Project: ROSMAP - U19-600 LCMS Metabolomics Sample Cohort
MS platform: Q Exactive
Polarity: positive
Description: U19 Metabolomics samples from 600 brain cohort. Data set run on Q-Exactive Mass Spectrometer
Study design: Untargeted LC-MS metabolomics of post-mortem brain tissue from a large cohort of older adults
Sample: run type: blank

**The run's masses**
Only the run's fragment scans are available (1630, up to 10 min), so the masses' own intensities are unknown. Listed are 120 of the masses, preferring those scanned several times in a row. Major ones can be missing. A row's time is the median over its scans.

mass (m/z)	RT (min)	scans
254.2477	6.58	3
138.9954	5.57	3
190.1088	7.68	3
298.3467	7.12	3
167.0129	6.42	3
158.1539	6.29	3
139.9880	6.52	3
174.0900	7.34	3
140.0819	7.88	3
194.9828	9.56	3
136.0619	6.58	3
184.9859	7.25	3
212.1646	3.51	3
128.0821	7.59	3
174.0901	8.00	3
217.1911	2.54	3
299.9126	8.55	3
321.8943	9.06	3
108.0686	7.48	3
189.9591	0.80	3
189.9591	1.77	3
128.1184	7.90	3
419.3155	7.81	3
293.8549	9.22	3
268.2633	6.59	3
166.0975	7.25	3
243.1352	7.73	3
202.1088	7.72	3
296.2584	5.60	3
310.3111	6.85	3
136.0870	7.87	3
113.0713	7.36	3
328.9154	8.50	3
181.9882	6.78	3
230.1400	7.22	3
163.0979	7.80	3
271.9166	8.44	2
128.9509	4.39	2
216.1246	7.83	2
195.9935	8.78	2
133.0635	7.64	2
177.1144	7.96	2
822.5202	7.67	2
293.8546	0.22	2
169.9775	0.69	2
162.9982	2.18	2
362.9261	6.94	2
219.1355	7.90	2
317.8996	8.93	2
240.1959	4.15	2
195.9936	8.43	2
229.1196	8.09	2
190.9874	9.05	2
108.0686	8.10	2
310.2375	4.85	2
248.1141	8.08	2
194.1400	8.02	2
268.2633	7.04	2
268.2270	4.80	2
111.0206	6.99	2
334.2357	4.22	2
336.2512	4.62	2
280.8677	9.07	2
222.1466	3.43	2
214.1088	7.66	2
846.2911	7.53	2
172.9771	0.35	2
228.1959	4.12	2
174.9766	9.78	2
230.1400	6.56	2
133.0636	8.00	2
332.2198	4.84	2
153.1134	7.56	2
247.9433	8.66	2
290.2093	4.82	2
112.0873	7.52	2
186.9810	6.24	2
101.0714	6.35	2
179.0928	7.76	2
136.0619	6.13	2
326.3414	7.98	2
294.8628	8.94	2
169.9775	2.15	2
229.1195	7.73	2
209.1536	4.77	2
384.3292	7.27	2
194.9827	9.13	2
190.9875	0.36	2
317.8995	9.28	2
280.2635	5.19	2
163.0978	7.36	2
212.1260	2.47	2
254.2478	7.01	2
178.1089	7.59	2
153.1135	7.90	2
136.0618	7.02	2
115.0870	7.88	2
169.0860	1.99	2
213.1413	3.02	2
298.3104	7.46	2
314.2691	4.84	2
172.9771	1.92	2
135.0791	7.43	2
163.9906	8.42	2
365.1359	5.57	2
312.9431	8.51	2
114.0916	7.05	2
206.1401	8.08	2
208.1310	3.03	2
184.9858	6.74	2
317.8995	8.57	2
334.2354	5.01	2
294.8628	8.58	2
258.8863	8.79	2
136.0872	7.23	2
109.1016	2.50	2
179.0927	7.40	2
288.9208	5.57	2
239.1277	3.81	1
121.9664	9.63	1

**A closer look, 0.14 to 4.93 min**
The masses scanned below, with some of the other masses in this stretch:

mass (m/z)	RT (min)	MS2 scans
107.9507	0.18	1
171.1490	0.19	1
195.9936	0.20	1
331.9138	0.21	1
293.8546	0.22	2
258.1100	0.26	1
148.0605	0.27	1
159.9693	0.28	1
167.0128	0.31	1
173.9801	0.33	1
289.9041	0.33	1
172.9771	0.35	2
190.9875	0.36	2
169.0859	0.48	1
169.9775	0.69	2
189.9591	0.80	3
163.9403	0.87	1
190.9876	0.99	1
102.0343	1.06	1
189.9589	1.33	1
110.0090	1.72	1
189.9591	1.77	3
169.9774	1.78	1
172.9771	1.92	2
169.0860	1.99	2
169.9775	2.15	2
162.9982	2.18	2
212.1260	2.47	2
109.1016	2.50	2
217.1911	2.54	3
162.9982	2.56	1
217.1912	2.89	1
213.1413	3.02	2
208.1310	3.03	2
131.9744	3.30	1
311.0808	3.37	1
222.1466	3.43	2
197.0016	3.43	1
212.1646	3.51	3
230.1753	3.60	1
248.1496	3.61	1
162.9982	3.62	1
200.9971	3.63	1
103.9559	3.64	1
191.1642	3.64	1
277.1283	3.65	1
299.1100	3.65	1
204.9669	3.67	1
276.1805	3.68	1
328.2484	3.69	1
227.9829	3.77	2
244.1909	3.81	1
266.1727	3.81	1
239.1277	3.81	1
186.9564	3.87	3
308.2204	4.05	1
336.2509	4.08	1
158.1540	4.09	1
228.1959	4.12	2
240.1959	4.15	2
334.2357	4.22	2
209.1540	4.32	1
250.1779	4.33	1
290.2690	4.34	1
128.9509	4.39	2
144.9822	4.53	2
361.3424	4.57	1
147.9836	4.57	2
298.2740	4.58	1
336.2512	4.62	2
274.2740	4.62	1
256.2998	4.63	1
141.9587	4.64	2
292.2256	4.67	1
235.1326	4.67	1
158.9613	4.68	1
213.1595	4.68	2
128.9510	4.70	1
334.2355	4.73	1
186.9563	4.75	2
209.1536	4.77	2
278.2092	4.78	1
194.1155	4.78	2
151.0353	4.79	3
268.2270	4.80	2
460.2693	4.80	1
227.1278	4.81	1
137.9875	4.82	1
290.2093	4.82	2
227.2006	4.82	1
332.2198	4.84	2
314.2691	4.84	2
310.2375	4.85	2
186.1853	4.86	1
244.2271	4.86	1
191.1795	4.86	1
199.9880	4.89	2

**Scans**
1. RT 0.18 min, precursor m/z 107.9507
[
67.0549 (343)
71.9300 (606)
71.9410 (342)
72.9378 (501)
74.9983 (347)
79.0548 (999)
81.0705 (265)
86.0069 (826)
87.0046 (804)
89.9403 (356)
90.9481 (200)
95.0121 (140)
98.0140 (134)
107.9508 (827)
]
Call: Mass differences fit H2O to 89.9403, 2 H2O to 71.9300. No formula scored well. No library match.

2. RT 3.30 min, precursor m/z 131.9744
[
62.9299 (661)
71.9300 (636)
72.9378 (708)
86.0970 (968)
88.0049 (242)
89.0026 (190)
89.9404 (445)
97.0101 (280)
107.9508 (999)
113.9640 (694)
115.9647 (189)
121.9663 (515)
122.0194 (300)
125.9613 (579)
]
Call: Probably not a sample metabolite as such: iron adduct ion, FeC2H6NO2+.

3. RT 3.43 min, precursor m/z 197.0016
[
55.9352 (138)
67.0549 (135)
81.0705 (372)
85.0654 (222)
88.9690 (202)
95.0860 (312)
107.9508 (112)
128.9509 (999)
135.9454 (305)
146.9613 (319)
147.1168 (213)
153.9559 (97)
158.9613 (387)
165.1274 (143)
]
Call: Likely inorganic or metal-containing ion.

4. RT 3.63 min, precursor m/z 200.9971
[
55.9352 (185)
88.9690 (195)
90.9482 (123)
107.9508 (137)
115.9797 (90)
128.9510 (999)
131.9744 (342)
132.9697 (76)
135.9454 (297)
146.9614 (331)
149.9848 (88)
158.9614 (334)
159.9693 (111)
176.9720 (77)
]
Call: Likely inorganic or metal-containing ion.

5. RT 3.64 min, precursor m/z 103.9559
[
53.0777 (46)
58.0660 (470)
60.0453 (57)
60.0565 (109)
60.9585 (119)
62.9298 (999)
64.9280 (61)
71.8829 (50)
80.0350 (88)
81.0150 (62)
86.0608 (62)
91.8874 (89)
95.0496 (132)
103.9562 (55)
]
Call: No formula scored well. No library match.

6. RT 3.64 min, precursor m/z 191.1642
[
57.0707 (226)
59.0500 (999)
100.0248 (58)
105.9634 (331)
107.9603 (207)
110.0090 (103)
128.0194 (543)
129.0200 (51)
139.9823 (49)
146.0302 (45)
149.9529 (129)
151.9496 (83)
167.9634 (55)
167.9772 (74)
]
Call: Likely formula C10H22O3 ([M+H]+, ion C10H23O3+). Much of the strong signal is not assigned to this ion.

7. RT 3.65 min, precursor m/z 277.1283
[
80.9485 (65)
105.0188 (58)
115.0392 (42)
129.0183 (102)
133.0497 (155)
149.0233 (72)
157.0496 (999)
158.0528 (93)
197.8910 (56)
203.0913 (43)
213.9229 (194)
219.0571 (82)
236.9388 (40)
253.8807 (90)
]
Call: Likely Triethyl citrate, CCOC(=O)CC(O)(CC(=O)OCC)C(=O)OCC (C12H20O7, [M+H]+). Class: Carboxylic acids and derivatives.
Possible structures for C12H20O7 [M+H]+ (probability): Triethyl citrate, CCOC(=O)CC(O)(CC(=O)OCC)C(=O)OCC (90%); something else (10%)
Peaks: 105.0188 = C3H5O4+; 115.0392 = C5H7O3+; 129.0183 = C5H5O4+; 133.0497 = C5H9O4+; 149.0233 = C8H5O3+; 157.0496 = C7H9O4+; 203.0913 = C9H15O5+ (loss of C3H6O2)

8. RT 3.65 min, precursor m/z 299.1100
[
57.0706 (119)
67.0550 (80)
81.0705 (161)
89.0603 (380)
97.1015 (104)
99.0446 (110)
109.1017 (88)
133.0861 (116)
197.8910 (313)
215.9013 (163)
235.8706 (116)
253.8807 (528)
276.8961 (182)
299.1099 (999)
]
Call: Elutes with scan 7, and together they fit one molecule, C12H20O7, as [M+H]+ there and [M+Na]+ here. That would make the ion C12H20NaO7+.

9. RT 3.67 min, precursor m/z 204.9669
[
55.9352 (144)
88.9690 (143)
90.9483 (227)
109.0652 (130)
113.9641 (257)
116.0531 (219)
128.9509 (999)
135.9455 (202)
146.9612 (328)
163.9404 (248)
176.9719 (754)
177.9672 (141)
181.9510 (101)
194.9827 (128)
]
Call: Likely inorganic or metal-containing ion.

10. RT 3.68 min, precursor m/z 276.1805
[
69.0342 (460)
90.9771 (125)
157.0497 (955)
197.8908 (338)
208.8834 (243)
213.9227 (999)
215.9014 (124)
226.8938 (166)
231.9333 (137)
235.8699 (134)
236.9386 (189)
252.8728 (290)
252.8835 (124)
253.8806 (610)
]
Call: Likely formula C13H22O5 ([M+NH4]+, ion C13H26NO5+). Much of the strong signal is not assigned to this ion.

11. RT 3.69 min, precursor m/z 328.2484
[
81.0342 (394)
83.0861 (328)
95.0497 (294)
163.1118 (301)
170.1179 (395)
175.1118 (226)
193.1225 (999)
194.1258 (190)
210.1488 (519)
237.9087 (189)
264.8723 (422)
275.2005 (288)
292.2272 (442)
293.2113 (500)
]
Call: Tentative composition C18H34NO4+.
Peaks: 81.0342 = C5H5O+; 83.0861 = C6H11+; 95.0497 = C6H7O+; 163.1118 = C11H15O+; 170.1179 = C9H16NO2+; 175.1118 = C12H15O+; 210.1488 = C12H20NO2+; 275.2005 = C18H27O2+ (loss of 2 H2O + NH3); 292.2272 = C18H30NO2+ (loss of 2 H2O); 293.2113 = C18H29O3+ (loss of H2O + NH3)

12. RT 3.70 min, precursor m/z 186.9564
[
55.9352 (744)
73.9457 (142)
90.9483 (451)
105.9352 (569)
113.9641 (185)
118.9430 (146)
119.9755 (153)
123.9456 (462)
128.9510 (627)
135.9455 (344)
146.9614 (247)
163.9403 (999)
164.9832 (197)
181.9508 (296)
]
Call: Likely inorganic or metal-containing ion.

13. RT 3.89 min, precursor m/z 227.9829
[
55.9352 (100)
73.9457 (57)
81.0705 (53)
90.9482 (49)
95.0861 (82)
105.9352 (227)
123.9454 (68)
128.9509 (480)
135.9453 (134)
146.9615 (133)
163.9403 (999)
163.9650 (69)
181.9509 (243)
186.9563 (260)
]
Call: Likely inorganic or metal-containing ion.

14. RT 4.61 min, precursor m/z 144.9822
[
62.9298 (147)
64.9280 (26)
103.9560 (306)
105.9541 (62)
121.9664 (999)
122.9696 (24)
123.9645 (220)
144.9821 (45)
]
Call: Likely inorganic or metal-containing ion.

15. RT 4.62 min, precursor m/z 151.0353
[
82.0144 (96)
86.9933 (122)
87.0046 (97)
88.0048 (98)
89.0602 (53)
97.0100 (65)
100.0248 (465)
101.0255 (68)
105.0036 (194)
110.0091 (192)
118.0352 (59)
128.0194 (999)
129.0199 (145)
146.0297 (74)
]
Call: Probably not a sample metabolite as such: magnesium adduct ion, MgC5H7N2O2+.

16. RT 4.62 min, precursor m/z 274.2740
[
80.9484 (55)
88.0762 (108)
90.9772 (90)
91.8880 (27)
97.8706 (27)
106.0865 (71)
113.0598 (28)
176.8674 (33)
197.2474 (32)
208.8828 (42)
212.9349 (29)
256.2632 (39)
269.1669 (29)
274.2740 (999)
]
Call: The ion is C16H36NO2+.

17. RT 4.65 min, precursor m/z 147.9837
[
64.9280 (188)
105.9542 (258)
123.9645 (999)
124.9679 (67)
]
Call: Likely inorganic or metal-containing ion.

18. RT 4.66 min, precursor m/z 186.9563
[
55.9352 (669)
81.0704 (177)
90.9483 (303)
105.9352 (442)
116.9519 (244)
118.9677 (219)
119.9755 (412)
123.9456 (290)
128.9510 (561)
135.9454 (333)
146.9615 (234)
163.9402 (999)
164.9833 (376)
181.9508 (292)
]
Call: Likely inorganic or metal-containing ion.

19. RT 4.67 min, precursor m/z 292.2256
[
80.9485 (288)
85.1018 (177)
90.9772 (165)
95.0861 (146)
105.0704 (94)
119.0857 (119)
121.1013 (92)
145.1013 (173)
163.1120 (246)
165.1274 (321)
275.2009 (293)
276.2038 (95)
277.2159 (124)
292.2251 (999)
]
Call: Mass differences fit NH3 to 275.2009. No formula scored well. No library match.

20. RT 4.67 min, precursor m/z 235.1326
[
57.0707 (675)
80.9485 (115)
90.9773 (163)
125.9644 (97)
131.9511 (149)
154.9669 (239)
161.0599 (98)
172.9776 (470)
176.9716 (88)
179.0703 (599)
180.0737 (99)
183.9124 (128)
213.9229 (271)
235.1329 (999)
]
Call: Likely formula C14H18O3 ([M+H]+, ion C14H19O3+).

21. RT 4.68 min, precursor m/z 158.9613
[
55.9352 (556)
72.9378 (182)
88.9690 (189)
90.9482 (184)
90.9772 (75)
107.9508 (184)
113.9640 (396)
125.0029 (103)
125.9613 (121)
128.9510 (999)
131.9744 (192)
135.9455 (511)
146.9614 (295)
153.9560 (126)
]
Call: Likely salt cluster ion.

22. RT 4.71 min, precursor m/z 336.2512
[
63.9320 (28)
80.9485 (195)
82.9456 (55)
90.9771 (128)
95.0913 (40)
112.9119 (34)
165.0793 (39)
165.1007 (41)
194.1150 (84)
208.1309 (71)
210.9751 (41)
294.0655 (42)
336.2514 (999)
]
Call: Tentative composition C18H35NNaO3+.

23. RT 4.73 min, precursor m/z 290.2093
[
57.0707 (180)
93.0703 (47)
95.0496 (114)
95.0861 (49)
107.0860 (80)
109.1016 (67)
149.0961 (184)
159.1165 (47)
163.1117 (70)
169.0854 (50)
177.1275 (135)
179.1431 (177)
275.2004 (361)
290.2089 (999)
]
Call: The ion is C16H29NNaO2+. Another ion of the same compound would help confirm this.
Peaks: 57.0707 = C4H9+; 93.0703 = C7H9+; 95.0496 = C6H7O+; 95.0861 = C7H11+; 107.0860 = C8H11+; 109.1016 = C8H13+; 149.0961 = C10H13O+; 159.1165 = C12H15+; 163.1117 = C11H15O+; 177.1275 = C12H17O+; 179.1431 = C12H19O+; 290.2089 = C16H29NNaO2+ (precursor)

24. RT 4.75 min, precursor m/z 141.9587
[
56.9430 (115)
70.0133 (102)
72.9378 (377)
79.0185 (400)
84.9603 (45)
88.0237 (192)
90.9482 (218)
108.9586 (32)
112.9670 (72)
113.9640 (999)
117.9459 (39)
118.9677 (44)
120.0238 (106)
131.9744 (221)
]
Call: Likely inorganic or metal-containing ion.

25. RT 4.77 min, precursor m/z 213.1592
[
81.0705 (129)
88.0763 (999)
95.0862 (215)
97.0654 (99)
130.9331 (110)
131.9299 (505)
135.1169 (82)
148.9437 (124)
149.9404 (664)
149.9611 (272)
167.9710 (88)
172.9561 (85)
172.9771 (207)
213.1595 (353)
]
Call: Likely formula C11H20N2O2 ([M+H]+, ion C11H21N2O2+).

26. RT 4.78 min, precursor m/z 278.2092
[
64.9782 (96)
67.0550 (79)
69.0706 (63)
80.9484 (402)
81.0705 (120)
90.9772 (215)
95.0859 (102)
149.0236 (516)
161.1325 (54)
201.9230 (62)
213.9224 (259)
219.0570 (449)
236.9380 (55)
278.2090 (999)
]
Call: The ion is C15H29NNaO2+. Another ion of the same compound would help confirm this.

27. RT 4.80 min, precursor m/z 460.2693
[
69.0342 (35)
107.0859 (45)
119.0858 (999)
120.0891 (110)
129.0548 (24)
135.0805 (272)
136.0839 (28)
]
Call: No formula scored well. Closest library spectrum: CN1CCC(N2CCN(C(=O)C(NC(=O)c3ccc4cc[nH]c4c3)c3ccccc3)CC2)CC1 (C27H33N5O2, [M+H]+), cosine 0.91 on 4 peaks; too weak to name it.

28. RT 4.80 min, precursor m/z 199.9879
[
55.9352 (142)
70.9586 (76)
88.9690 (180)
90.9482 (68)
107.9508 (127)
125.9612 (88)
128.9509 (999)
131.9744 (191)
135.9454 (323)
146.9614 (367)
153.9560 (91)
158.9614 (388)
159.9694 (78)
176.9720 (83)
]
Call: Likely inorganic or metal-containing ion.

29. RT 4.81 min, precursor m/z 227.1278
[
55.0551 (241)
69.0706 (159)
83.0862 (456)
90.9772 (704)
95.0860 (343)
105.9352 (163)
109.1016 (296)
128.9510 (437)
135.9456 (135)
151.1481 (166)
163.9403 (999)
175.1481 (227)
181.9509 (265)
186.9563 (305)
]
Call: Likely formula C12H18O4 ([M+H]+, ion C12H19O4+). Much of the strong signal is not assigned to this ion.

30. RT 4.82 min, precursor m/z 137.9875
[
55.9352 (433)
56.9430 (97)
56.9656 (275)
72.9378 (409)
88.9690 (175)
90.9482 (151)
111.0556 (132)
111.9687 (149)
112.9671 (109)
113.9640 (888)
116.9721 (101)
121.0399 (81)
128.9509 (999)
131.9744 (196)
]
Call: Likely inorganic or metal-containing ion.

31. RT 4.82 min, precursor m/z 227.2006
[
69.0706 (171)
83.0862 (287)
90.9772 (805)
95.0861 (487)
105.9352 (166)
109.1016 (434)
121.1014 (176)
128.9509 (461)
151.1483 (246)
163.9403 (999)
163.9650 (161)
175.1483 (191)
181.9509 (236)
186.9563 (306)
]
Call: Likely formula C14H26O2 ([M+H]+, ion C14H27O2+). Much of the strong signal is not assigned to this ion.

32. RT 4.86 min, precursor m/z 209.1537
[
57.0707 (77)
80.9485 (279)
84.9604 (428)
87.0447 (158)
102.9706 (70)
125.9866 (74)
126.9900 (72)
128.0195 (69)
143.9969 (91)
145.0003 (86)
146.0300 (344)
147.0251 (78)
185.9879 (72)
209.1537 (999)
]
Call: Tentative composition C13H21O2+. A better scan would help confirm this.

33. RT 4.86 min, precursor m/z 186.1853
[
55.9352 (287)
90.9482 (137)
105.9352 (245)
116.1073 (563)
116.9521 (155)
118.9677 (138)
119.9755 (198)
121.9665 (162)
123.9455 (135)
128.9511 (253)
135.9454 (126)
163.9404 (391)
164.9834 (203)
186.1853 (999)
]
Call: Tentative composition C11H24NO+. Much of the strong signal is not assigned to this ion.

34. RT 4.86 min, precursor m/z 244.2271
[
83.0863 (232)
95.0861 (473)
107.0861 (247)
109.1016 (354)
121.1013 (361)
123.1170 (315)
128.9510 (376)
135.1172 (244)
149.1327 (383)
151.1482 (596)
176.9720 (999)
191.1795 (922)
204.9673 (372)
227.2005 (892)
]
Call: Elutes with scan 31, and together they fit one molecule, C14H26O2, as [M+H]+ there and [M+NH4]+ here. So this ion is probably C14H30NO2+.
Peaks: 83.0863 = C6H11+; 95.0861 = C7H11+; 107.0861 = C8H11+; 109.1016 = C8H13+; 121.1013 = C9H13+; 123.1170 = C9H15+; 149.1327 = C11H17+; 151.1482 = C11H19+; 191.1795 = C14H23+ (loss of 2 H2O + NH3); 227.2005 = C14H27O2+ (loss of NH3)

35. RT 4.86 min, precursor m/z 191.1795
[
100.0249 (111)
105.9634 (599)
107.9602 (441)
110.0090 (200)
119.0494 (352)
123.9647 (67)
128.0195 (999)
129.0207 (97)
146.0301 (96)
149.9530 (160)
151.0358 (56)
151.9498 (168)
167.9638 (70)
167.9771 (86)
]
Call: Tentative composition C14H23+. A better scan would help confirm this. Much of the strong signal is not assigned to this ion.

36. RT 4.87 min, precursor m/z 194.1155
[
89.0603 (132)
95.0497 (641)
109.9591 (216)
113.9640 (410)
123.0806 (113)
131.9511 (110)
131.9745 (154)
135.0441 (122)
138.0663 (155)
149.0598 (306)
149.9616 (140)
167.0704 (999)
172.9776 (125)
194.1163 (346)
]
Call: Likely inorganic or metal-containing ion. A better scan would help confirm this.

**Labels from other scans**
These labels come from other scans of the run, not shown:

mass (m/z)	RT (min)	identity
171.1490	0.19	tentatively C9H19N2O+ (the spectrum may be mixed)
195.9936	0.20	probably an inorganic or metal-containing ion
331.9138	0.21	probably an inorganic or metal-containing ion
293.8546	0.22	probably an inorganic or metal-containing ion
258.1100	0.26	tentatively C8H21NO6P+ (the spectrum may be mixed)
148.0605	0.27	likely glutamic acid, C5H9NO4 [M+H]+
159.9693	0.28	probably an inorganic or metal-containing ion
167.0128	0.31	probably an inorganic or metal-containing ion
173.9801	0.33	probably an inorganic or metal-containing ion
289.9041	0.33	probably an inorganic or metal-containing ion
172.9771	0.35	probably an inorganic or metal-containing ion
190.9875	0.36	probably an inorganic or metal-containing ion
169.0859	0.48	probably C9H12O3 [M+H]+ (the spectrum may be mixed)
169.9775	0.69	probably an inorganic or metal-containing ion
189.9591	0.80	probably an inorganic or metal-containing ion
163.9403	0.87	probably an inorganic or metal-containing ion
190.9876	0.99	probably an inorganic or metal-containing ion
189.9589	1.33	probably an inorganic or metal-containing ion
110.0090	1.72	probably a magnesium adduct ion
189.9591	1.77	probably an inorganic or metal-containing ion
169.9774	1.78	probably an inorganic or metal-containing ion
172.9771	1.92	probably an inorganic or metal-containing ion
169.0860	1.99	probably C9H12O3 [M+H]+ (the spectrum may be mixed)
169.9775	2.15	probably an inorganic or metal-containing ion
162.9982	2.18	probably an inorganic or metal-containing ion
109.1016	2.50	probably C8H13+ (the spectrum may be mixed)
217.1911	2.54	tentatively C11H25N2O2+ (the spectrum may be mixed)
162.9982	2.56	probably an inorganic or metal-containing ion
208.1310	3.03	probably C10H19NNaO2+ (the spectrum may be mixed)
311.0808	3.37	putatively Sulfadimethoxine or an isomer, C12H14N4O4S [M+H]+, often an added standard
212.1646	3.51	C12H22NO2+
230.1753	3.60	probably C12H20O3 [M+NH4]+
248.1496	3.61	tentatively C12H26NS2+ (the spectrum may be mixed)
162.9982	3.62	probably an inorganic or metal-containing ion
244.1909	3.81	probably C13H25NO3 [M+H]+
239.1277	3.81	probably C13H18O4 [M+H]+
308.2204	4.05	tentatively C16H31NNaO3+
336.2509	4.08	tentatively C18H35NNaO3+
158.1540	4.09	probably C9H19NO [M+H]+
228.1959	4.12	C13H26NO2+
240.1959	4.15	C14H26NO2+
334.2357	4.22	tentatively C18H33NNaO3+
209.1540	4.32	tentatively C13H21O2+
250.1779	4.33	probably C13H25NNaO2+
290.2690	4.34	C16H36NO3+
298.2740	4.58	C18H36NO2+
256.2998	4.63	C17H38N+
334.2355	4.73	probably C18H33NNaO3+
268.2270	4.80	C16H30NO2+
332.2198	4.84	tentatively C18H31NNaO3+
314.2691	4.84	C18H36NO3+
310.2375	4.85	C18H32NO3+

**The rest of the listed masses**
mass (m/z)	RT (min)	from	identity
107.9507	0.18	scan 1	unknown
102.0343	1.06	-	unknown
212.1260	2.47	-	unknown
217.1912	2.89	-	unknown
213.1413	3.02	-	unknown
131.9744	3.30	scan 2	probably an iron adduct ion
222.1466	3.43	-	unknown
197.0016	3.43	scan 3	probably an inorganic or metal-containing ion
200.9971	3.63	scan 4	probably an inorganic or metal-containing ion
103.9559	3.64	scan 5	unknown
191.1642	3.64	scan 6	probably C10H22O3 [M+H]+ (the spectrum may be mixed)
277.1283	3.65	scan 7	likely Triethyl citrate, C12H20O7 [M+H]+, usually a lab contaminant
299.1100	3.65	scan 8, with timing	probably [M+Na]+ of the molecule that gives 277.1283 (likely Triethyl citrate), usually a lab contaminant
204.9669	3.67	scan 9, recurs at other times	probably an inorganic or metal-containing ion (perhaps background, or a peak's tail)
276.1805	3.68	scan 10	probably C13H22O5 [M+NH4]+ (the spectrum may be mixed)
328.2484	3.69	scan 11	tentatively C18H34NO4+
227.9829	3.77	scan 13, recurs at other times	probably an inorganic or metal-containing ion (perhaps background, or a peak's tail)
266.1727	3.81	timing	probably [M+Na]+ of the molecule that gives 244.1909 (C13H25NO3)
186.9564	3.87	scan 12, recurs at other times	probably an inorganic or metal-containing ion (perhaps background, or a peak's tail)
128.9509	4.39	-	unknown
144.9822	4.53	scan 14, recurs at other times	probably an inorganic or metal-containing ion (perhaps background, or a peak's tail)
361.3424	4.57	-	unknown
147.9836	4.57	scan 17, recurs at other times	probably an inorganic or metal-containing ion (perhaps background, or a peak's tail)
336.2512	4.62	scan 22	tentatively C18H35NNaO3+
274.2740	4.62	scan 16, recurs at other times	probably C16H36NO2+ (perhaps background, or a peak's tail)
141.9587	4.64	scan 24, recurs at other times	probably an inorganic or metal-containing ion (perhaps background, or a peak's tail)
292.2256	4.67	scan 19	unknown
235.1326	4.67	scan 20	probably C14H18O3 [M+H]+
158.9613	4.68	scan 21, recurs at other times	probably a salt cluster ion (perhaps background, or a peak's tail)
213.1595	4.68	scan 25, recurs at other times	probably C11H20N2O2 [M+H]+ (perhaps background, or a peak's tail)
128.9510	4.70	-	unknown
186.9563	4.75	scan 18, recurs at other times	probably an inorganic or metal-containing ion (perhaps background, or a peak's tail)
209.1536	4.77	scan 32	tentatively C13H21O2+
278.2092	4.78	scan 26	probably C15H29NNaO2+
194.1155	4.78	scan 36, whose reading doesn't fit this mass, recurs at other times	unknown (perhaps background, or a peak's tail)
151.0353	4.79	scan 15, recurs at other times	probably a magnesium adduct ion (perhaps background, or a peak's tail)
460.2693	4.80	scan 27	unknown
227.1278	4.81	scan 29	probably C12H18O4 [M+H]+ (the spectrum may be mixed)
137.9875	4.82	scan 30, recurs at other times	probably an inorganic or metal-containing ion (perhaps background, or a peak's tail)
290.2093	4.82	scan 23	probably C16H29NNaO2+
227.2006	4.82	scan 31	probably C14H26O2 [M+H]+ (the spectrum may be mixed)
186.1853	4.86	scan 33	tentatively C11H24NO+ (the spectrum may be mixed)
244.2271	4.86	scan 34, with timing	probably [M+NH4]+ of the molecule that gives 227.2006 (C14H26O2)
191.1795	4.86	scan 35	tentatively C14H23+ (the spectrum may be mixed)
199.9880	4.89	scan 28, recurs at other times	probably an inorganic or metal-containing ion (perhaps background, or a peak's tail)

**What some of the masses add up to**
- At 3.65 min, 2 masses probably come from one molecule, likely Triethyl citrate (C12H20O7), usually a lab contaminant: 277.1283 [M+H]+ and 299.1100 [M+Na]+.
- At 3.81 min, 2 masses probably come from one molecule, C13H25NO3: 244.1909 [M+H]+ and 266.1727 [M+Na]+.
- At 4.82 min, 2 masses probably come from one molecule, C14H26O2: 227.2006 [M+H]+ and 244.2271 [M+NH4]+.